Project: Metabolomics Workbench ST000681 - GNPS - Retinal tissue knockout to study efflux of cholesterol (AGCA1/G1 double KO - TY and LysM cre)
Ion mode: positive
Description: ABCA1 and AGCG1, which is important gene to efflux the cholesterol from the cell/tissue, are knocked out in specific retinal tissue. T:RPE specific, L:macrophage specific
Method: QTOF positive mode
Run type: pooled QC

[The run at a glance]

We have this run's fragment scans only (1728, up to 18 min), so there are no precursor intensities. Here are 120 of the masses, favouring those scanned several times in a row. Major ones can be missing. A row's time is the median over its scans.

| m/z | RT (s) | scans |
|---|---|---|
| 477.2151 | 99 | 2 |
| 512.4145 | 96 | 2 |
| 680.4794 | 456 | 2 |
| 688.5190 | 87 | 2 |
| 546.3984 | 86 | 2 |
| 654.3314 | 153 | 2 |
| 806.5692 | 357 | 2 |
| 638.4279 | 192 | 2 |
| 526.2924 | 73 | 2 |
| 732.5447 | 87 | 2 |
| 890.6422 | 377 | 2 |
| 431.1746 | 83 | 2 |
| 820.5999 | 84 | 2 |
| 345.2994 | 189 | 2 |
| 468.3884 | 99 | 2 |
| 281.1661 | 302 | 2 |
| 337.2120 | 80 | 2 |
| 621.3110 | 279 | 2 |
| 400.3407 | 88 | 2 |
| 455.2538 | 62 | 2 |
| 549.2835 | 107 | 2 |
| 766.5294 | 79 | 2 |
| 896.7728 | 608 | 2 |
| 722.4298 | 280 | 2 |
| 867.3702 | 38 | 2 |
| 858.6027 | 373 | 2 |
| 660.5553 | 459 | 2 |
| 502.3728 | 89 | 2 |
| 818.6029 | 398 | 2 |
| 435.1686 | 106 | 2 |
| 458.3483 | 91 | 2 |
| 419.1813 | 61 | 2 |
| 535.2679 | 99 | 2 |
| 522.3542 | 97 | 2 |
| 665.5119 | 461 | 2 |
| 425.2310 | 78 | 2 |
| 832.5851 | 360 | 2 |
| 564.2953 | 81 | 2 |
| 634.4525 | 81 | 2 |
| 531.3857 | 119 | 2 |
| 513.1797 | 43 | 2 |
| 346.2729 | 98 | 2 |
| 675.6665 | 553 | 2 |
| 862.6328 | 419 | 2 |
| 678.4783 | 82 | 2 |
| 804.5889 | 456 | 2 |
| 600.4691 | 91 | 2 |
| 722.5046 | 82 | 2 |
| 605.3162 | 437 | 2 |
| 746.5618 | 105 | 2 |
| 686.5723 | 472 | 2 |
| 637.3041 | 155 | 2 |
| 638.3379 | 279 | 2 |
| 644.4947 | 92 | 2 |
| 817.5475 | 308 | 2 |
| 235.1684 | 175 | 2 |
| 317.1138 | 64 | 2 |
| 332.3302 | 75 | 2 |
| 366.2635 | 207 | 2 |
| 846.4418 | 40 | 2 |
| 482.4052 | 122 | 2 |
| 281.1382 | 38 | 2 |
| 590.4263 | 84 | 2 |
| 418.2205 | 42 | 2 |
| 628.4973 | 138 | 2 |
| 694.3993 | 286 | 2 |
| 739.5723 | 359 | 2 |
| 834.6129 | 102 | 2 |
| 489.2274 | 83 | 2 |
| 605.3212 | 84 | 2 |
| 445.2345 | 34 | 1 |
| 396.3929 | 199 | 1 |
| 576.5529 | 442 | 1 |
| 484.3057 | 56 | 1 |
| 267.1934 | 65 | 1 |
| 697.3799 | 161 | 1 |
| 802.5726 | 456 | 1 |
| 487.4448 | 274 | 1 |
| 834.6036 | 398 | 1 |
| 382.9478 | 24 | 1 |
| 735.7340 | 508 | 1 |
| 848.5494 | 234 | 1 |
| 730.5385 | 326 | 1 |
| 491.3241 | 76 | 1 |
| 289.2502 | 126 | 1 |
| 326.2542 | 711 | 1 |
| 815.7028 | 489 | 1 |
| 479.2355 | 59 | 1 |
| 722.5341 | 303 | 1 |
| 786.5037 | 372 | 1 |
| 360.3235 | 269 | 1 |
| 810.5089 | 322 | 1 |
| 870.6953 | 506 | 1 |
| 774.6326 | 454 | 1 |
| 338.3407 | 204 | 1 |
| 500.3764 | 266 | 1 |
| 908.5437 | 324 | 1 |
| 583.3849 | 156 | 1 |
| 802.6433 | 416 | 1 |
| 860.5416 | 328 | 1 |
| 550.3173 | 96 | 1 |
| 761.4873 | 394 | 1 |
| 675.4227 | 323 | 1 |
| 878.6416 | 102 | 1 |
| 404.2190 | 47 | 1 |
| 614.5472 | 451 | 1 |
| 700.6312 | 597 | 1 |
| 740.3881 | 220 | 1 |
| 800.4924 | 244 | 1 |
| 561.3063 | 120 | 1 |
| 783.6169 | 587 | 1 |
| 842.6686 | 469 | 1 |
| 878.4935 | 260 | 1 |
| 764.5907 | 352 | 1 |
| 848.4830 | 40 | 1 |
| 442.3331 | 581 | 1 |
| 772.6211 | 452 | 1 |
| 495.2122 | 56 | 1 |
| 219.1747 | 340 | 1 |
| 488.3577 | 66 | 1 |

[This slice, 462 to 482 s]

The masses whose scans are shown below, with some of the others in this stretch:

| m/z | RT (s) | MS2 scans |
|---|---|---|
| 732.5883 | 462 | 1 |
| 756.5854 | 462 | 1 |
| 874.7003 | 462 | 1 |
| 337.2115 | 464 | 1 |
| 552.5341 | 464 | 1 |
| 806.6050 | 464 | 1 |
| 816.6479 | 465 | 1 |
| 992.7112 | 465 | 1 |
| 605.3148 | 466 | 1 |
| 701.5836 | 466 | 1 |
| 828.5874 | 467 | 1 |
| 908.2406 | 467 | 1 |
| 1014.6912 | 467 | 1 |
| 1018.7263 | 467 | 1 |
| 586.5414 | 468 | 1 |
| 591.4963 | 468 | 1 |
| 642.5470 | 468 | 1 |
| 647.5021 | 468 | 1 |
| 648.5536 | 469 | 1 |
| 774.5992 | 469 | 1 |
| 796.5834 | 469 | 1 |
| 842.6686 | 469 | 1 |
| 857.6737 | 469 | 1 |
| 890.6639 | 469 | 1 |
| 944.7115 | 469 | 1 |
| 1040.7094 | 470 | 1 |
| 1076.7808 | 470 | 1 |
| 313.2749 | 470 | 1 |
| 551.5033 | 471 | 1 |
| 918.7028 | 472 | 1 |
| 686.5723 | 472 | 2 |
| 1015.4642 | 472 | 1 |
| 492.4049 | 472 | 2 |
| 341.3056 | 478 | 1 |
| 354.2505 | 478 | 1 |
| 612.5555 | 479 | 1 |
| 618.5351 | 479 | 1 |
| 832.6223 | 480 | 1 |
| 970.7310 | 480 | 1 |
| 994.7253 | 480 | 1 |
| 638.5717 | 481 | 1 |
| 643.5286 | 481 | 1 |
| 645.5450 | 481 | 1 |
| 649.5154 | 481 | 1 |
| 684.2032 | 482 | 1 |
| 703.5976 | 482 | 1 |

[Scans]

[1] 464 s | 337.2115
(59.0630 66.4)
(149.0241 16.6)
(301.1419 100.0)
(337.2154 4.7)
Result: Likely metal adduct ion. (p = 0.54)

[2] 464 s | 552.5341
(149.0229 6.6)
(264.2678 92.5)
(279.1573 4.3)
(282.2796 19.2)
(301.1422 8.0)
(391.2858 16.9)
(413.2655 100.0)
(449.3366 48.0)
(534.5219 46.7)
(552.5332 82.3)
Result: Level 3: Cer 18:1;O2/17:0 | C35H69NO3 | [M+H]+.
Fragment ions:
  552.5332 C35H70NO3+ precursor
  534.5219 C35H68NO2+
  282.2796 C18H36NO+
  264.2678 C18H34N+

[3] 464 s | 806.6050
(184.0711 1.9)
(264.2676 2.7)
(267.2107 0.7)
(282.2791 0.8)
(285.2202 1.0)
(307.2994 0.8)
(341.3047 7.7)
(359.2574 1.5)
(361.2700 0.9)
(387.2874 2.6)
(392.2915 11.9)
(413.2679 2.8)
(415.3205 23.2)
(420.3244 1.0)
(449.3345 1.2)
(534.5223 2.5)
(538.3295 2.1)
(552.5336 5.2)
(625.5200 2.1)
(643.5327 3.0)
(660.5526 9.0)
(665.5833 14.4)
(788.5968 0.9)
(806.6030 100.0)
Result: The ion is C47H85NO7P+. (p = 0.98). Likely class: Glycerophospholipids.
Fragment ions:
  806.6030 C47H85NO7P+ precursor
  552.5336 C35H70NO3+
  538.3295 C29H49NO6P+
  534.5223 C35H68NO2+
  415.3205 C27H43O3+
  392.2915 C20H43NO4P+
  387.2874 C25H39O3+
  359.2574 C23H35O3+
  341.3047 C21H41O3+
  285.2202 C20H29O+
  264.2676 C18H34N+

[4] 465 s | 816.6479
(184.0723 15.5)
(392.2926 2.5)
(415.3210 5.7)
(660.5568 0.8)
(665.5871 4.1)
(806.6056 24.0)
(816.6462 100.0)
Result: Lipid: PC 38:1 (C46H90NO8P, [M+H]+).
Fragment ions:
  816.6462 C46H91NO8P+ precursor
  415.3210 C27H43O3+
  184.0723 C5H15NO4P+

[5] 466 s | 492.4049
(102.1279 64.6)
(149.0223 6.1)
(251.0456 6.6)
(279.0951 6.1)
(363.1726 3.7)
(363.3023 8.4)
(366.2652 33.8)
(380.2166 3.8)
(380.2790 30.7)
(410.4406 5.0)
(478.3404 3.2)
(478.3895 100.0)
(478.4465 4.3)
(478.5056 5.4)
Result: The ion is C30H54NO4+. (p = 0.96).
Fragment ions:
  478.3895 C29H52NO4+
  380.2790 C22H38NO4+
  366.2652 C21H36NO4+
  363.3023 C27H39+
  149.0223 C8H5O3+
  102.1279 C6H16N+

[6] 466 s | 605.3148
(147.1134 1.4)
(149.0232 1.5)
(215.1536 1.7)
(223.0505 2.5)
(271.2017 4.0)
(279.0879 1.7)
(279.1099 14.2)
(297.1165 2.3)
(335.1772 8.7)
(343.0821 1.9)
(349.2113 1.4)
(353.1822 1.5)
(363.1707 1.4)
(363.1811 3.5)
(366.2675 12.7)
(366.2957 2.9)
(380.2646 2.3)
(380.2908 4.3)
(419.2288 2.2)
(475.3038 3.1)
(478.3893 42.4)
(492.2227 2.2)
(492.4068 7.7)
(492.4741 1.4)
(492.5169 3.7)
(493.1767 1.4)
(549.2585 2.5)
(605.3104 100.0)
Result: Tentative composition C33H51O6P2+. This spectrum alone may not be enough to confirm it.

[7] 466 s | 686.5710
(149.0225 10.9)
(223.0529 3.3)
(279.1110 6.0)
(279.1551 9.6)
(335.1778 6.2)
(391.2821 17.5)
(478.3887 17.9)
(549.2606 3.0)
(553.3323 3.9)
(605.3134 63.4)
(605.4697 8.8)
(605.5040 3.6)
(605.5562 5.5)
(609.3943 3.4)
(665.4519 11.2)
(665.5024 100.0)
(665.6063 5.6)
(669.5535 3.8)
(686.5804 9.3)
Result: Tentative composition C43H76NO5+. A better scan would help confirm this. Much of the strong signal is not assigned to this ion.

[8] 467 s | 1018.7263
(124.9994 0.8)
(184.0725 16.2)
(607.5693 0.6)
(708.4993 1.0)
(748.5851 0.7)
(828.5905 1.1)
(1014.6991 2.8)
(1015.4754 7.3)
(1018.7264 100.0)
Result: Probably PC 54:12, C62H100NO8P, as [M+H]+. (p = 0.89).
Fragment ions:
  1018.7264 C62H101NO8P+ precursor
  828.5905 C49H83NO7P+
  184.0725 C5H15NO4P+
  124.9994 C2H6O4P+

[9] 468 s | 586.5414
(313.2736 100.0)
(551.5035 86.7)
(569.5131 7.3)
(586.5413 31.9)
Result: Lipid: DG 16:0_16:0 (C35H68O5, [M+NH4]+).
Fragment ions:
  586.5413 C35H72NO5+ precursor
  569.5131 C35H69O5+
  551.5035 C35H67O4+
  313.2736 C19H37O3+

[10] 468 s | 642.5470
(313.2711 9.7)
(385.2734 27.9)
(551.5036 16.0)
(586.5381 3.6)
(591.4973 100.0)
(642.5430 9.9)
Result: Tentative composition C41H72NO4+. (p = 0.62).
Fragment ions:
  642.5430 C41H72NO4+ precursor
  591.4973 C40H65NO2+•
  551.5036 C35H67O4+
  385.2734 C25H37O3+

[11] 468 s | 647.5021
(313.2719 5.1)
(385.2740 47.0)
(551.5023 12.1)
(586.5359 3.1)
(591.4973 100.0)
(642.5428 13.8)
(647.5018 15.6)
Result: Tentative composition C41H68NaO4+. Another ion of the same compound would help confirm this. Much of the strong signal is not assigned to this ion.

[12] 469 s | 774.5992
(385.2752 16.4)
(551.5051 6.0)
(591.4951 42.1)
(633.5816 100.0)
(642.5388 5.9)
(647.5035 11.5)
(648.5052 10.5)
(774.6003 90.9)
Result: [M+H]+ of PE 38:1, C43H84NO8P (rule-based lipid annotation).
Fragment ions:
  774.6003 C43H85NO8P+ precursor
  647.5035 C36H72O7P+
  633.5816 C41H77O4+
  591.4951 C37H67O5+
  551.5051 C35H67O4+

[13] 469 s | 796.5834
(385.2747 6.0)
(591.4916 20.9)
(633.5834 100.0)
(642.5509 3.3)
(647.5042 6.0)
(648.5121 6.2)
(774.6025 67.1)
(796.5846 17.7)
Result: Appears at about the same time as scan 12, and the two masses fit one molecule, C43H84NO8P, as [M+H]+ there and [M+Na]+ here. That would make the ion C43H84NNaO8P+.
Fragment ions:
  796.5846 C43H84NNaO8P+ precursor
  633.5834 C41H77O4+
  385.2747 C25H37O3+

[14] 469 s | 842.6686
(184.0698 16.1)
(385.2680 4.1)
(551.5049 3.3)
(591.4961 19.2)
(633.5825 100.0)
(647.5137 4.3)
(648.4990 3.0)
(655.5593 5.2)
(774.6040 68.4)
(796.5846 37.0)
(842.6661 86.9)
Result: Tentative composition C48H93NO8P+. A better scan would help confirm this. (p = 0.67).
Fragment ions:
  842.6661 C48H93NO8P+ precursor
  774.6040 C43H85NO8P+
  633.5825 C41H77O4+
  591.4961 C37H67O5+

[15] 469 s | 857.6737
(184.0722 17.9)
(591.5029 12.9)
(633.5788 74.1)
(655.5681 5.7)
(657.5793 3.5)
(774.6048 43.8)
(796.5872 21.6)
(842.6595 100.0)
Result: Tentative composition C48H94N2O8P+. Another ion of the same compound would help confirm this. (p = 0.87).
Fragment ions:
  184.0722 C5H15NO4P+

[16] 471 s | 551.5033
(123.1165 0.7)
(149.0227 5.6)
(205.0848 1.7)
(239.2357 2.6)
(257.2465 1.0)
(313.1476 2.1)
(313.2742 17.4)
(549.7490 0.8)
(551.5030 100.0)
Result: Appears at about the same time as scan 9, and together they fit one molecule, C35H68O5, as [M+NH4]+ there and [M+H-H2O]+ here. That would make the ion C35H67O4+.
Fragment ions:
  551.5030 C35H67O4+ precursor
  313.2742 C19H37O3+
  257.2465 C16H33O2+
  239.2357 C16H31O+

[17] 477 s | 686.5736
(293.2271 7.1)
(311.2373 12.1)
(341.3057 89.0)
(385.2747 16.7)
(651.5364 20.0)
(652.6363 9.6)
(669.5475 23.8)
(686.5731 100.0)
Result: Fragments are those of a diacylglycerol. Mass fits DG 18:0_22:6, C43H72O5, as [M+NH4]+.
Fragment ions:
  686.5731 C43H76NO5+ precursor
  669.5475 C43H73O5+
  651.5364 C43H71O4+
  385.2747 C25H37O3+
  341.3057 C21H41O3+
  311.2373 C22H31O+
  293.2271 C22H29+

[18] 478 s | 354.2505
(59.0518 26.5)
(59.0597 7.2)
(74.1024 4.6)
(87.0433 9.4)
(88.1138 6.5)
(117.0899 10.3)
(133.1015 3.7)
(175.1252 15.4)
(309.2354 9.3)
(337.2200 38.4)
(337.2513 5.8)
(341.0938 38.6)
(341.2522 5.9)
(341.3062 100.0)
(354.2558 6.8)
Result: Small ions: 87.0433 C4H7O2+, 59.0597 C2H7N2+.

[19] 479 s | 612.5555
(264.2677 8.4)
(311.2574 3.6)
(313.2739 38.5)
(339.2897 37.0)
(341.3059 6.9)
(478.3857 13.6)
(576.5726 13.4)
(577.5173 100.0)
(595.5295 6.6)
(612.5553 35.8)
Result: DG 16:0_18:1, C37H70O5, [M+NH4]+; diacylglycerol by its class-specific fragments.
Fragment ions:
  612.5553 C37H74NO5+ precursor
  595.5295 C37H71O5+
  577.5173 C37H69O4+
  341.3059 C21H41O3+
  339.2897 C21H39O3+
  313.2739 C19H37O3+
  264.2677 C18H34N+

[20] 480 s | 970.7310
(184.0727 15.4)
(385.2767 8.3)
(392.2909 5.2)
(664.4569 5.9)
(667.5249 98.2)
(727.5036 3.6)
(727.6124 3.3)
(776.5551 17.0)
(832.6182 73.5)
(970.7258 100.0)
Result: Tentatively the lipid PC 50:8 (C58H100NO8P, [M+H]+). (p = 0.64).
Fragment ions:
  970.7258 C58H101NO8P+ precursor
  832.6182 C49H87NO7P+
  776.5551 C45H79NO7P+
  392.2909 C20H43NO4P+
  184.0727 C5H15NO4P+

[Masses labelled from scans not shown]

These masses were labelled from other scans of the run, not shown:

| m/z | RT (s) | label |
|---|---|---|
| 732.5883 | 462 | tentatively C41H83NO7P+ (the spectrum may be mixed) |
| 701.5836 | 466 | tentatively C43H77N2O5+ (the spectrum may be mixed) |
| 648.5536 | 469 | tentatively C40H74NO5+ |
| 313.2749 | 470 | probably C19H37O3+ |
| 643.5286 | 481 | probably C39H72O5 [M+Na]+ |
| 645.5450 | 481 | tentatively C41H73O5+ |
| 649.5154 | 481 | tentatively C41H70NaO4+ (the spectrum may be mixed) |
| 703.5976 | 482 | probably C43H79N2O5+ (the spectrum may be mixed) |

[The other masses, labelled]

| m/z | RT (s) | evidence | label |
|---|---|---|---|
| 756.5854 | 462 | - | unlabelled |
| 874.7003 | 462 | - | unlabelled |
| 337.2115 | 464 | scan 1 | probably a metal adduct ion |
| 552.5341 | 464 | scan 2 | Cer 18:1;O2/17:0, C35H69NO3 [M+H]+ |
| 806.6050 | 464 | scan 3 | C47H85NO7P+ |
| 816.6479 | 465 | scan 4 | PC 38:1, C46H90NO8P [M+H]+ |
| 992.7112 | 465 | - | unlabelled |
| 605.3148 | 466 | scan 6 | tentatively C33H51O6P2+ |
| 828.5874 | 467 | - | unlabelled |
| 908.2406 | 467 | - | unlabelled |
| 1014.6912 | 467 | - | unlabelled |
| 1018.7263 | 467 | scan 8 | likely PC 54:12, C62H100NO8P [M+H]+ |
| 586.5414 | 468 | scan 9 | DG 16:0_16:0, C35H68O5 [M+NH4]+ |
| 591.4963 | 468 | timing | probably [M+Na]+ of the molecule that gives 586.5414 (DG 16:0_16:0) |
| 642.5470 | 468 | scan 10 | tentatively C41H72NO4+ |
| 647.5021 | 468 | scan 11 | tentatively C41H68NaO4+ (the spectrum may be mixed) |
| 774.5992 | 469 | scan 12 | PE 38:1, C43H84NO8P [M+H]+ |
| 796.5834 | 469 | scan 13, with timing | probably [M+Na]+ of the molecule that gives 774.5992 (PE 38:1) |
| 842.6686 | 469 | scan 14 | tentatively C48H93NO8P+ |
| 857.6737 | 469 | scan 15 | tentatively C48H94N2O8P+ |
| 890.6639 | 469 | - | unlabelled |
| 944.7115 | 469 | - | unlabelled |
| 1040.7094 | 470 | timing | probably [M+Na]+ of the molecule that gives 1018.7263 (likely PC 54:12) |
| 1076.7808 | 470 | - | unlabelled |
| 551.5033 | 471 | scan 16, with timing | probably [M+H-H2O]+ of the molecule that gives 586.5414 (DG 16:0_16:0) |
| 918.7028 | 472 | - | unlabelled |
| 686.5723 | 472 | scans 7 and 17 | DG 18:0_22:6, C43H72O5 [M+NH4]+ |
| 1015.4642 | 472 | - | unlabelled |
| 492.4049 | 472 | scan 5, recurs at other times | C30H54NO4+ (perhaps background, or a peak's tail) |
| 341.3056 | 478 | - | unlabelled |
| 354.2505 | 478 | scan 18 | unlabelled |
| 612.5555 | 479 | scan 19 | DG 16:0_18:1, C37H70O5 [M+NH4]+ |
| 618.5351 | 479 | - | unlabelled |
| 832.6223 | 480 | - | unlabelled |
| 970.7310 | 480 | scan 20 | tentatively PC 50:8, C58H100NO8P [M+H]+ |
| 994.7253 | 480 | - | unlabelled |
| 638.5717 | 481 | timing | probably [M+NH4]+ of the molecule that gives 643.5286 (C39H72O5) |
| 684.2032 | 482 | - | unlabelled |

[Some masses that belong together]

- At 467 s, 2 masses probably come from one molecule, likely PC 54:12 (C62H100NO8P): 1018.7263 [M+H]+ and 1040.7094 [M+Na]+.
- At 468 s, 3 masses probably come from one molecule, DG 16:0_16:0 (C35H68O5): 586.5414 [M+NH4]+, 591.4963 [M+Na]+ and 551.5033 [M+H-H2O]+.
- At 469 s, 2 masses probably come from one molecule, PE 38:1 (C43H84NO8P): 774.5992 [M+H]+ and 796.5834 [M+Na]+.
- At 481 s, 2 masses probably come from one molecule, C39H72O5: 643.5286 [M+Na]+ and 638.5717 [M+NH4]+.